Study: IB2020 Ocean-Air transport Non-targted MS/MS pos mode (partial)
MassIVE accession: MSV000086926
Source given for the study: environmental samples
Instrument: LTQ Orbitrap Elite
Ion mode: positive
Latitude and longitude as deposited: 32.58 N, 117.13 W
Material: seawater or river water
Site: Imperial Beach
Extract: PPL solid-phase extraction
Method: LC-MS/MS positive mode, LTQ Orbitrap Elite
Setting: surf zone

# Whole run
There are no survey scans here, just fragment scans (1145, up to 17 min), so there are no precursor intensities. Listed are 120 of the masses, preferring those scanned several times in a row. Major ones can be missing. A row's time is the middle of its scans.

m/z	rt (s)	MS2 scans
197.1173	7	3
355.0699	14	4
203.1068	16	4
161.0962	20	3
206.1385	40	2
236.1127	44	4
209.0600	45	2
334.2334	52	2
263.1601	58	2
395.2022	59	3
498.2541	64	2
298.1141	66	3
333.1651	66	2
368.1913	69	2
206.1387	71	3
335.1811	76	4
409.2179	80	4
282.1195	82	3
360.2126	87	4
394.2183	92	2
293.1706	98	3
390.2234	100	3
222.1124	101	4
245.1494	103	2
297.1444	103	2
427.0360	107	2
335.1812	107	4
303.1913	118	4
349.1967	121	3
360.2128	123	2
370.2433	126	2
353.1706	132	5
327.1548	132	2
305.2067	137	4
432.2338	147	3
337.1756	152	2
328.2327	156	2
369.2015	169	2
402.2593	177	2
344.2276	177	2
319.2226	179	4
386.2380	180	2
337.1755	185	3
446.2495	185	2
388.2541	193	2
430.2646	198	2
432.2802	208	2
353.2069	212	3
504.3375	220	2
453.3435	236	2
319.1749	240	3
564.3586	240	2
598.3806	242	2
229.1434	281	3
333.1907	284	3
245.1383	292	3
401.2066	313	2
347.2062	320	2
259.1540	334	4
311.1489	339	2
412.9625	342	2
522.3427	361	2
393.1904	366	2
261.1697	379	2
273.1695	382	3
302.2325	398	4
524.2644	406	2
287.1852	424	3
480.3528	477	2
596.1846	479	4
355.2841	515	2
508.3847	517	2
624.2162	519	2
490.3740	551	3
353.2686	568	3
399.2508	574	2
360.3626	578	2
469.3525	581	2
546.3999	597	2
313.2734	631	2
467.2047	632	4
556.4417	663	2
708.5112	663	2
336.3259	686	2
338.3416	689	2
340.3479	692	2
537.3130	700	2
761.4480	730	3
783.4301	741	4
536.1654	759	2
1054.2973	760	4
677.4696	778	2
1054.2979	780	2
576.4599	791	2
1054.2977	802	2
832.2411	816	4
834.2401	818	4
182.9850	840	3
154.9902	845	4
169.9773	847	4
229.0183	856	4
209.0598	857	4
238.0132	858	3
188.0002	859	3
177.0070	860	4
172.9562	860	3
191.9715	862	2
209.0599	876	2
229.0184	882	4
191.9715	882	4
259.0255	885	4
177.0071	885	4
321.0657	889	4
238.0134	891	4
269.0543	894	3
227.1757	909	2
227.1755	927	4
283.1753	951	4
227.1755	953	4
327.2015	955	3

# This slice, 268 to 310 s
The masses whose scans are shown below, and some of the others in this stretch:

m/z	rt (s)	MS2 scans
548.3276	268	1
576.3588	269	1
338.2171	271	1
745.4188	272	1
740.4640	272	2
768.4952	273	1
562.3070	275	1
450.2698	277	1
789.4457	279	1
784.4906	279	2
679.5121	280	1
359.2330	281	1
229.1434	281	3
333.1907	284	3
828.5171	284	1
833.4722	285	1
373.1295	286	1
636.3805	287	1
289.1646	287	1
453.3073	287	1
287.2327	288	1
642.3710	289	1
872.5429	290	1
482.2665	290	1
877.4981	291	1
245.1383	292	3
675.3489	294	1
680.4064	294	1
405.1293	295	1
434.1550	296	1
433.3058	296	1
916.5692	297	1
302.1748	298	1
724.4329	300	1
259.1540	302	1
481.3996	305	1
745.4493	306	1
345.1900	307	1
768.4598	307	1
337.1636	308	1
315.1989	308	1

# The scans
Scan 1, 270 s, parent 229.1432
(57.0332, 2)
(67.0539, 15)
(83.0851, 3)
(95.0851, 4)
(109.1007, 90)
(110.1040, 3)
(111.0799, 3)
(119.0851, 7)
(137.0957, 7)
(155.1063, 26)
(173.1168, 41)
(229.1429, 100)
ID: Assigned product ions: 173.1168 C9H17O3+, 109.1007 C8H13+. C12H21O4+; most likely C12H20O4 as [M+H]+. No structure assigned. Estimated probability 0.94.

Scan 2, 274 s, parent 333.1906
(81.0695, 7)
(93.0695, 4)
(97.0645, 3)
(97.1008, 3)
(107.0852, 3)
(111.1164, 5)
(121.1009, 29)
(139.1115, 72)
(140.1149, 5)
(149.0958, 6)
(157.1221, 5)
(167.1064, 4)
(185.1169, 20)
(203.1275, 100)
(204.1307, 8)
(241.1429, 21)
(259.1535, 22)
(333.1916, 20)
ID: Fragment formulas: 259.1535 C13H23O5+, 203.1275 C10H19O4+, 139.1115 C9H15O+, 121.1009 C9H13+. C16H29O7+; most likely C16H28O7 as [M+H]+. No structure assigned. Estimated probability 0.93.

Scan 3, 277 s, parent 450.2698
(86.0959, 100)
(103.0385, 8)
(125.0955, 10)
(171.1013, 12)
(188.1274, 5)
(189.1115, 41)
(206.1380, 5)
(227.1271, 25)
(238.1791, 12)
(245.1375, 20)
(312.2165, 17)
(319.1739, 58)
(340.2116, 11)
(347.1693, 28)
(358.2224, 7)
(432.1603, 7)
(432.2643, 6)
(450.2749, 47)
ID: Assigned product ions: 347.1693 C16H27O8+, 319.1739 C15H27O7+, 189.1115 C9H17O4+, 86.0959 C5H12N+. Ion formula C21H40NO9+; adduct and structure open. Estimated probability 0.91.

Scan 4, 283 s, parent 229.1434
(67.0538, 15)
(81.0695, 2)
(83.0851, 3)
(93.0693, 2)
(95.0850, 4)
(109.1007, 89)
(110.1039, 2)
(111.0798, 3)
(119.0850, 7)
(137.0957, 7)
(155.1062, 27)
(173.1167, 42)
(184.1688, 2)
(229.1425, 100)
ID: Fragments: 173.1167 C9H17O3+, 155.1062 C9H15O2+, 137.0957 C9H13O+, 119.0850 C9H11+, 109.1007 C8H13+, 67.0538 C5H7+. C12H21O4+; most likely C12H20O4 as [M+H]+. No structure assigned. Estimated probability 0.94.

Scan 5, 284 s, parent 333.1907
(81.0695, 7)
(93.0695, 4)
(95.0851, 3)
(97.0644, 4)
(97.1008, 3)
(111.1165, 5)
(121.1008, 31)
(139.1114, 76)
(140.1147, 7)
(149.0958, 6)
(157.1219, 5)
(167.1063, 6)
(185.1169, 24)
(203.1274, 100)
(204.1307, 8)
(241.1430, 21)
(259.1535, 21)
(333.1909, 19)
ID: Peaks explained: 203.1274 C10H19O4+, 139.1114 C9H15O+. C16H29O7+; most likely C16H28O7 as [M+H]+. No structure assigned. Estimated probability 0.93.

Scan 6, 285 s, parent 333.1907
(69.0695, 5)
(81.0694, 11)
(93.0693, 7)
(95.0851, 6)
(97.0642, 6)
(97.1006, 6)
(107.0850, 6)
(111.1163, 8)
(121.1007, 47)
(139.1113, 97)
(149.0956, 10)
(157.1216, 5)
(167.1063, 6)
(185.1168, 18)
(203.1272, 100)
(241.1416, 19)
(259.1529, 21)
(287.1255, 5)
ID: Fragment formulas: 203.1272 C10H19O4+, 139.1113 C9H15O+. C16H29O7+; most likely C16H28O7 as [M+H]+. No structure assigned. Estimated probability 0.92.

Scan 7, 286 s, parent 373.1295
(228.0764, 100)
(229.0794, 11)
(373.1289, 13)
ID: [M+H]+ of C21H16N4O3; probably Alantrypinone, CC12NC(=O)C(CC13C(=O)Nc1ccccc13)n1c2nc2ccccc2c1=O or a near isomer. Estimated probability 0.72.
Candidates for C21H16N4O3 [M+H]+, with the chance of each: 0.20 Alantrypinone, CC12NC(=O)C(CC13C(=O)Nc1ccccc13)n1c2nc2ccccc2c1=O; 0.80 not listed

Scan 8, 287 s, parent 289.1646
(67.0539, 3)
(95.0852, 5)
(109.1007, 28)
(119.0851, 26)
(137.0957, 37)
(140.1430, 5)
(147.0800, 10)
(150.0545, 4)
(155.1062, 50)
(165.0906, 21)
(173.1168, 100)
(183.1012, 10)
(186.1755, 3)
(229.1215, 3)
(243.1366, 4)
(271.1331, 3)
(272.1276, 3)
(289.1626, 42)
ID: Peaks explained: 173.1168 C9H17O3+, 155.1062 C9H15O2+, 137.0957 C9H13O+. C14H25O6+; most likely C14H24O6 as [M+H]+. No structure assigned. Estimated probability 0.85.

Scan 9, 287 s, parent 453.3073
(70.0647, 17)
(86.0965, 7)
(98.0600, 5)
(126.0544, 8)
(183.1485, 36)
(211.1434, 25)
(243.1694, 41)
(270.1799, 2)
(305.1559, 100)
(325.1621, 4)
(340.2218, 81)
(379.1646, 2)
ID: Fragment formulas: 340.2218 C17H30N3O4+, 243.1694 C12H23N2O3+, 211.1434 C11H19N2O2+, 183.1485 C10H19N2O+. C23H41N4O5+; most likely C23H40N4O5 as [M+H]+. No structure assigned. Estimated probability 0.79.
Candidates for C23H40N4O5 [M+H]+, with the chance of each: 0.09 CCC(C)C(N)C(=O)N1CCCC1C(=O)N1CCCC1C(=O)NC(CC(C)C)C(=O)OC (in silico); 0.05 COC(=O)C(CC(C)C)NC(=O)C1CCCN1C(=O)C1CCCN1C(=O)C(N)CC(C)C (in silico); 0.86 not listed

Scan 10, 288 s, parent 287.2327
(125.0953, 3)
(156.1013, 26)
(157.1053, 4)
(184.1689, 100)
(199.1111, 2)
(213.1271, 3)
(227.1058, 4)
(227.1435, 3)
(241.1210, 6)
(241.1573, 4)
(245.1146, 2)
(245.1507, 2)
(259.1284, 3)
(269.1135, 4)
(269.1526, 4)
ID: Peaks explained: 184.1689 C11H22NO+, 156.1013 C8H14NO2+. Ion formula probably C15H31N2O3+. Estimated probability 0.67. Likely class: Carboxylic acids and derivatives.
Candidates for C15H30N2O3 [M+H]+, with the chance of each: 0.49 carboxymethyl-dimethyl-[3-(octanoylamino)propyl]azanium, CCCCCCCC(=O)NCCC[N+](C)(C)CC(=O)[O-]; 0.51 not listed

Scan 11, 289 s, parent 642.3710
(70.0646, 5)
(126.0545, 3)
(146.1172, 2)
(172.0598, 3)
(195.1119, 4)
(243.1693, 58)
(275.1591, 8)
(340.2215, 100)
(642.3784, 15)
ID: Unassigned.

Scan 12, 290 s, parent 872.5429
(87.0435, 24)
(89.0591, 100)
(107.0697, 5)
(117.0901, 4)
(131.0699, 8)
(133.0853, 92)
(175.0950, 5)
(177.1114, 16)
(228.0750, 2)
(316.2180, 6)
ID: Fragments: 133.0853 C6H13O3+, 89.0591 C4H9O2+. Likely OCCOCCOCCOCCOCCOCCOCCOCCOCCOCCOCCOCCOCCOCCOCCOCCOCCOCCOCCO (C38H78O20, [M+NH4]+). Estimated probability 0.73. Likely class: Organooxygen compounds.
Candidates for C38H78O20 [M+NH4]+, with the chance of each: 0.73 OCCOCCOCCOCCOCCOCCOCCOCCOCCOCCOCCOCCOCCOCCOCCOCCOCCOCCOCCO; 0.27 not listed

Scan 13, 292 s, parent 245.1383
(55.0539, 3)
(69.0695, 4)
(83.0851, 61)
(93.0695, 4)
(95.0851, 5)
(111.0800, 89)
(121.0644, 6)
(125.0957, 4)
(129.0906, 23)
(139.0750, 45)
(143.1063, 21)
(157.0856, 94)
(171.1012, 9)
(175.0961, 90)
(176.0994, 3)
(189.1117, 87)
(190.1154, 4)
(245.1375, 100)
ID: Fragments: 189.1117 C9H17O4+, 175.0961 C8H15O4+, 157.0856 C8H13O3+, 139.0750 C8H11O2+, 111.0800 C7H11O+, 83.0851 C6H11+. Ion formula C12H21O5+; adduct and structure open. Estimated probability 0.97.

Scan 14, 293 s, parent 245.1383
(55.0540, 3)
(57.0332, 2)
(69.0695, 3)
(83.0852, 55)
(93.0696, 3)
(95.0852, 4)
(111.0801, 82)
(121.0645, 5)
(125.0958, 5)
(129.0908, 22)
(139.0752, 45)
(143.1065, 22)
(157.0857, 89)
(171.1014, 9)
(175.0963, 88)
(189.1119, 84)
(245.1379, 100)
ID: Fragment formulas: 189.1119 C9H17O4+, 175.0963 C8H15O4+, 157.0857 C8H13O3+, 111.0801 C7H11O+. C12H21O5+; most likely C12H20O5 as [M+H]+. No structure assigned. Estimated probability 0.84.

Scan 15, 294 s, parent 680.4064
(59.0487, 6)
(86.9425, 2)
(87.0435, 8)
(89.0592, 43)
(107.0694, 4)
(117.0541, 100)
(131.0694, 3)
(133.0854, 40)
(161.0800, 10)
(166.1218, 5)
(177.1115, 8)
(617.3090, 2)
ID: Assigned ions: 133.0854 C6H13O3+, 117.0541 C5H9O3+, 89.0592 C4H9O2+. [M+NH4]+ of C29H58O16; best candidate, uncertain: COC(=O)COCCOCCOCCOCCOCCOCCOCCOCCOCCOCCOCCOCCOCCO. Estimated probability 0.68. Likely class: Carboxylic acids and derivatives.
Candidates for C29H58O16 [M+NH4]+, with the chance of each: 0.68 COC(=O)COCCOCCOCCOCCOCCOCCOCCOCCOCCOCCOCCOCCOCCO; 0.03 O=C(O)CCOCCOCCOCCOCCOCCOCCOCCOCCOCCOCCOCCOCCOCCO; 0.29 not listed

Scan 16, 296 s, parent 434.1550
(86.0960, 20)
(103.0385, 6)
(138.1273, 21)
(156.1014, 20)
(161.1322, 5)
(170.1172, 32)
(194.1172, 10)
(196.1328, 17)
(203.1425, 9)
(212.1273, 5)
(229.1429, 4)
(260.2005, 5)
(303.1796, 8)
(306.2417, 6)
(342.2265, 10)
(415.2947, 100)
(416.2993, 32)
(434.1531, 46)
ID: Low-mass fragments fit 170.1172 C9H16NO2+, 156.1014 C8H14NO2+, 138.1273 C9H16N+, 103.0385 C4H7O3+, 86.0960 C5H12N+.

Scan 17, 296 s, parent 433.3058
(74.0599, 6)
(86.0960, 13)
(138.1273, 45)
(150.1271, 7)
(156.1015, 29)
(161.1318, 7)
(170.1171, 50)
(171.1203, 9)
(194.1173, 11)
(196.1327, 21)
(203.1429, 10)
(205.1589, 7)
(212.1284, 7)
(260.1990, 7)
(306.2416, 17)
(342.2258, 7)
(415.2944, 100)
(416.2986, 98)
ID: Fragments: 415.2944 C25H39N2O3+, 170.1171 C9H16NO2+, 138.1273 C9H16N+. Ion formula C25H41N2O4+; adduct and structure open. Estimated probability 0.99.

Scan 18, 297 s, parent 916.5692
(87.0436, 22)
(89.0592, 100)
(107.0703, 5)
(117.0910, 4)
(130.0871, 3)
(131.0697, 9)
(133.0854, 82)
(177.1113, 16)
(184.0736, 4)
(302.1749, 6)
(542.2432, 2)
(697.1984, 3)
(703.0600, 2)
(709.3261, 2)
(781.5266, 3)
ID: Assigned product ions: 177.1113 C8H17O4+, 133.0854 C6H13O3+, 131.0697 C6H11O3+, 107.0703 C4H11O3+, 89.0592 C4H9O2+, 87.0436 C4H7O2+. Likely OCCOCCOCCOCCOCCOCCOCCOCCOCCOCCOCCOCCOCCOCCOCCOCCOCCOCCOCCOCCO (C40H82O21, [M+NH4]+). Estimated probability 0.76. Likely class: Organooxygen compounds.
Candidates for C40H82O21 [M+NH4]+, with the chance of each: 0.76 OCCOCCOCCOCCOCCOCCOCCOCCOCCOCCOCCOCCOCCOCCOCCOCCOCCOCCOCCOCCO; 0.24 not listed

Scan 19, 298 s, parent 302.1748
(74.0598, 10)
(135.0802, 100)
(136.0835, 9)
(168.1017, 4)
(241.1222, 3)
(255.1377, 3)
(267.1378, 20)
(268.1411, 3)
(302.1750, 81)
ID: Assigned product ions: 267.1378 C18H19O2+, 135.0802 C9H11O+, 74.0598 C3H8NO+. [M+H]+ of C18H23NO3; best candidate, uncertain: 4-[2-[4-(3-amino-2-hydroxypropoxy)phenyl]propan-2-yl]phenol, CC(C)(c1ccc(O)cc1)c1ccc(OCC(O)CN)cc1. Estimated probability 0.60.
Candidates, with the chance of each: 0.60 4-[2-[4-(3-amino-2-hydroxypropoxy)phenyl]propan-2-yl]phenol, CC(C)(c1ccc(O)cc1)c1ccc(OCC(O)CN)cc1 as [M+H]+; 0.03 4-[2-[4-(oxiran-2-ylmethoxy)phenyl]propan-2-yl]phenol, CC(C)(c1ccc(O)cc1)c1ccc(OCC2CO2)cc1 as [M+NH4]+; 0.37 not listed

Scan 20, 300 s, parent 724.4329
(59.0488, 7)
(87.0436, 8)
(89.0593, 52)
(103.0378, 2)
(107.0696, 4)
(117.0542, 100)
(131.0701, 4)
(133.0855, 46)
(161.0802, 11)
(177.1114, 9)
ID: Fragments: 133.0855 C6H13O3+, 117.0542 C5H9O3+, 89.0593 C4H9O2+. C31H66NO17+; most likely C31H62O17 as [M+NH4]+. No structure assigned. Estimated probability 0.96.
Candidates for C31H62O17 [M+NH4]+, with the chance of each: 0.44 COC(=O)COCCOCCOCCOCCOCCOCCOCCOCCOCCOCCOCCOCCOCCOCCO; 0.09 O=C(O)CCOCCOCCOCCOCCOCCOCCOCCOCCOCCOCCOCCOCCOCCOCCO; 0.47 not listed

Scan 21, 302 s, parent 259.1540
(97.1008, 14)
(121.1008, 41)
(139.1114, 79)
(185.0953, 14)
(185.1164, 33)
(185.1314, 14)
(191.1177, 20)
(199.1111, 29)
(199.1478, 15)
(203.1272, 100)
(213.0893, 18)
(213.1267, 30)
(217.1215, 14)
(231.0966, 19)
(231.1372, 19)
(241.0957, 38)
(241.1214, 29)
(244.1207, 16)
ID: Assigned product ions: 203.1272 C10H19O4+, 185.1164 C10H17O3+, 139.1114 C9H15O+, 121.1008 C9H13+, 97.1008 C7H13+. Ion formula probably C13H23O5+.

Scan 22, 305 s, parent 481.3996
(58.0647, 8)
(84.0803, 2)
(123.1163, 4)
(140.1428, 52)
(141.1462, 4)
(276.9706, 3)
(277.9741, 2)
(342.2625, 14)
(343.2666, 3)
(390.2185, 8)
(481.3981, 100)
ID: Assigned product ions: 342.2625 C19H36NO4+, 140.1428 C9H18N+. Ion formula C28H53N2O4+; adduct and structure open. Estimated probability 1.00.

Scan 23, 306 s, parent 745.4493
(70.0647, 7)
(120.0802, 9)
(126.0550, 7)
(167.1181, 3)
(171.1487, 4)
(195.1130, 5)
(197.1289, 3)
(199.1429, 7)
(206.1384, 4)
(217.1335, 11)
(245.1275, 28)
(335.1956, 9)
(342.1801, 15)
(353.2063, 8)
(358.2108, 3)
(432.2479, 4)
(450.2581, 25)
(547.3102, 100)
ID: Low-mass fragments fit 120.0802 C8H10N+, 70.0647 C4H8N+.

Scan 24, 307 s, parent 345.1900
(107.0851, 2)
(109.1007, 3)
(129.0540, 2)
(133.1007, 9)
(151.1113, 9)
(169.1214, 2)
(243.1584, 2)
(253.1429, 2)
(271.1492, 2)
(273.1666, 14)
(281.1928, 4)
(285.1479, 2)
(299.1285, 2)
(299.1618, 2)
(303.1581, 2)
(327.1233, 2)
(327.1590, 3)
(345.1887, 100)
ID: Low-mass fragments fit 169.1214 C10H17O2+, 151.1113 C10H15O+, 133.1007 C10H13+, 109.1007 C8H13+, 107.0851 C8H11+.

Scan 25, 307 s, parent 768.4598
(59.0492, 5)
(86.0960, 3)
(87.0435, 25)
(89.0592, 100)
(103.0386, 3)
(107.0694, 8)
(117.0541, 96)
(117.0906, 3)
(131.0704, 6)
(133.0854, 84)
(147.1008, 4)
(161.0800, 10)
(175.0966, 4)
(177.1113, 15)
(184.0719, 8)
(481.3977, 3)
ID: Fragment formulas: 133.0854 C6H13O3+, 117.0541 C5H9O3+, 89.0592 C4H9O2+. [M+NH4]+ of C33H66O18; best candidate, uncertain: COC(=O)COCCOCCOCCOCCOCCOCCOCCOCCOCCOCCOCCOCCOCCOCCOCCO. Estimated probability 0.51. Likely class: Carboxylic acids and derivatives.
Candidates for C33H66O18 [M+NH4]+, with the chance of each: 0.51 COC(=O)COCCOCCOCCOCCOCCOCCOCCOCCOCCOCCOCCOCCOCCOCCOCCO; 0.09 O=C(O)CCOCCOCCOCCOCCOCCOCCOCCOCCOCCOCCOCCOCCOCCOCCOCCO; 0.40 not listed

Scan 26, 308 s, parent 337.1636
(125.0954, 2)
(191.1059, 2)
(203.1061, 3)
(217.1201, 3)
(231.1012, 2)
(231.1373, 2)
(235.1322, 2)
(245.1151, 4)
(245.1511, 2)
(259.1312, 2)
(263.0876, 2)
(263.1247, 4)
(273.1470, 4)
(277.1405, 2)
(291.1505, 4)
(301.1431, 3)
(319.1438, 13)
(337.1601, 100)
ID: Losses from the precursor: C2H4O2 to 277.1405, CH2O2 + H2O to 273.1470, C6H10O4 to 191.1059. Low-mass fragments fit 125.0954 C8H13O+.

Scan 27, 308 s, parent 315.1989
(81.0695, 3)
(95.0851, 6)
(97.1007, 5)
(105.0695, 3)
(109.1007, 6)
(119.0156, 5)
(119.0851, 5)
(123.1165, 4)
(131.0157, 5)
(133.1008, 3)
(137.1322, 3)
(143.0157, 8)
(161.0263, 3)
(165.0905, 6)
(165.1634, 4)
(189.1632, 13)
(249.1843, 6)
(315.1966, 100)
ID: Formula candidates: C17H31O3S+ 0.60. If C17H31O3S+: assigned product ions: 189.1632 C14H21+, 143.0157 C6H7O2S+, 109.1007 C8H13+.

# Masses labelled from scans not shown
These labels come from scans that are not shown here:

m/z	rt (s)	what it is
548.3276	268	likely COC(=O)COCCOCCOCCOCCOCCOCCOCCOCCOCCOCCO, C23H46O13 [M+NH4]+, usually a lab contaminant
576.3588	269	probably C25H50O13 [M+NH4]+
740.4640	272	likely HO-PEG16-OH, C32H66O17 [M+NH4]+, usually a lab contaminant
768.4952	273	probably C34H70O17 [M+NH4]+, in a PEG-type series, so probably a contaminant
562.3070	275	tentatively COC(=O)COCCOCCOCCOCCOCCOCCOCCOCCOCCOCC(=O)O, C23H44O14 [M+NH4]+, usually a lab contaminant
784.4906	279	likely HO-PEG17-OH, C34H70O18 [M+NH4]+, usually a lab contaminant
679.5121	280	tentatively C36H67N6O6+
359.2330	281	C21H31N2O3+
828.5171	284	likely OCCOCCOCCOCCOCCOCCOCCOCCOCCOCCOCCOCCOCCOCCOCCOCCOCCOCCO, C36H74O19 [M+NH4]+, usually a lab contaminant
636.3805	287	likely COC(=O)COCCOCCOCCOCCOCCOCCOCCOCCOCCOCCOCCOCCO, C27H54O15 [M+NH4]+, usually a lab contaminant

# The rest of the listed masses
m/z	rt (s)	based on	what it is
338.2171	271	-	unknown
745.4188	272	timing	probably [M+Na]+ of the molecule that gives 740.4640 (likely HO-PEG16-OH), usually a lab contaminant
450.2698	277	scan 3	C21H40NO9+
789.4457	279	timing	probably [M+Na]+ of the molecule that gives 784.4906 (likely HO-PEG17-OH), usually a lab contaminant
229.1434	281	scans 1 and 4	probably C12H20O4 [M+H]+
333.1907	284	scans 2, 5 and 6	probably C16H28O7 [M+H]+
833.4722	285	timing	probably [M+Na]+ of the molecule that gives 828.5171 (C36H74O19), usually a lab contaminant
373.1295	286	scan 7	likely Alantrypinone or an isomer, C21H16N4O3 [M+H]+
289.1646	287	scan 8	probably C14H24O6 [M+H]+
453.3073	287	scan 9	probably C23H40N4O5 [M+H]+
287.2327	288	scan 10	tentatively C15H31N2O3+
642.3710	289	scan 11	unknown
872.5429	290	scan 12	likely OCCOCCOCCOCCOCCOCCOCCOCCOCCOCCOCCOCCOCCOCCOCCOCCOCCOCCOCCO, C38H78O20 [M+NH4]+, usually a lab contaminant
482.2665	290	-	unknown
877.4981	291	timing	probably [M+Na]+ of the molecule that gives 872.5429 (C38H78O20), usually a lab contaminant
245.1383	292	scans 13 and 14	probably C12H20O5 [M+H]+
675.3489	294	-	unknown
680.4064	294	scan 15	tentatively COC(=O)COCCOCCOCCOCCOCCOCCOCCOCCOCCOCCOCCOCCOCCO, C29H58O16 [M+NH4]+, usually a lab contaminant
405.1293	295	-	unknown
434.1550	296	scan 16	unknown
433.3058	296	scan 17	C25H41N2O4+
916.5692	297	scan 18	likely OCCOCCOCCOCCOCCOCCOCCOCCOCCOCCOCCOCCOCCOCCOCCOCCOCCOCCOCCOCCO, C40H82O21 [M+NH4]+, usually a lab contaminant
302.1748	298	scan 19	tentatively 4-[2-[4-(3-amino-2-hydroxypropoxy)phenyl]propan-2-yl]phenol, C18H23NO3 [M+H]+, usually a lab contaminant
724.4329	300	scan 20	probably C31H62O17 [M+NH4]+
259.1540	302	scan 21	tentatively C13H23O5+
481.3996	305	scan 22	C28H53N2O4+
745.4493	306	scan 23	unknown
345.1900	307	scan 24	unknown
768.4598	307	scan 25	tentatively COC(=O)COCCOCCOCCOCCOCCOCCOCCOCCOCCOCCOCCOCCOCCOCCOCCO, C33H66O18 [M+NH4]+, usually a lab contaminant
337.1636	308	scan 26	unknown
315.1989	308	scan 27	unknown

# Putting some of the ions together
- At 272 s, 2 masses probably come from one molecule, likely HO-PEG16-OH (C32H66O17), usually a lab contaminant: 740.4640 [M+NH4]+ and 745.4188 [M+Na]+.
- At 279 s, 2 masses probably come from one molecule, likely HO-PEG17-OH (C34H70O18), usually a lab contaminant: 784.4906 [M+NH4]+ and 789.4457 [M+Na]+.
- At 284 s, 2 masses probably come from one molecule, likely OCCOCCOCCOCCOCCOCCOCCOCCOCCOCCOCCOCCOCCOCCOCCOCCOCCOCCO (C36H74O19), usually a lab contaminant: 828.5171 [M+NH4]+ and 833.4722 [M+Na]+.
- At 290 s, 2 masses probably come from one molecule, likely OCCOCCOCCOCCOCCOCCOCCOCCOCCOCCOCCOCCOCCOCCOCCOCCOCCOCCOCCO (C38H78O20), usually a lab contaminant: 872.5429 [M+NH4]+ and 877.4981 [M+Na]+.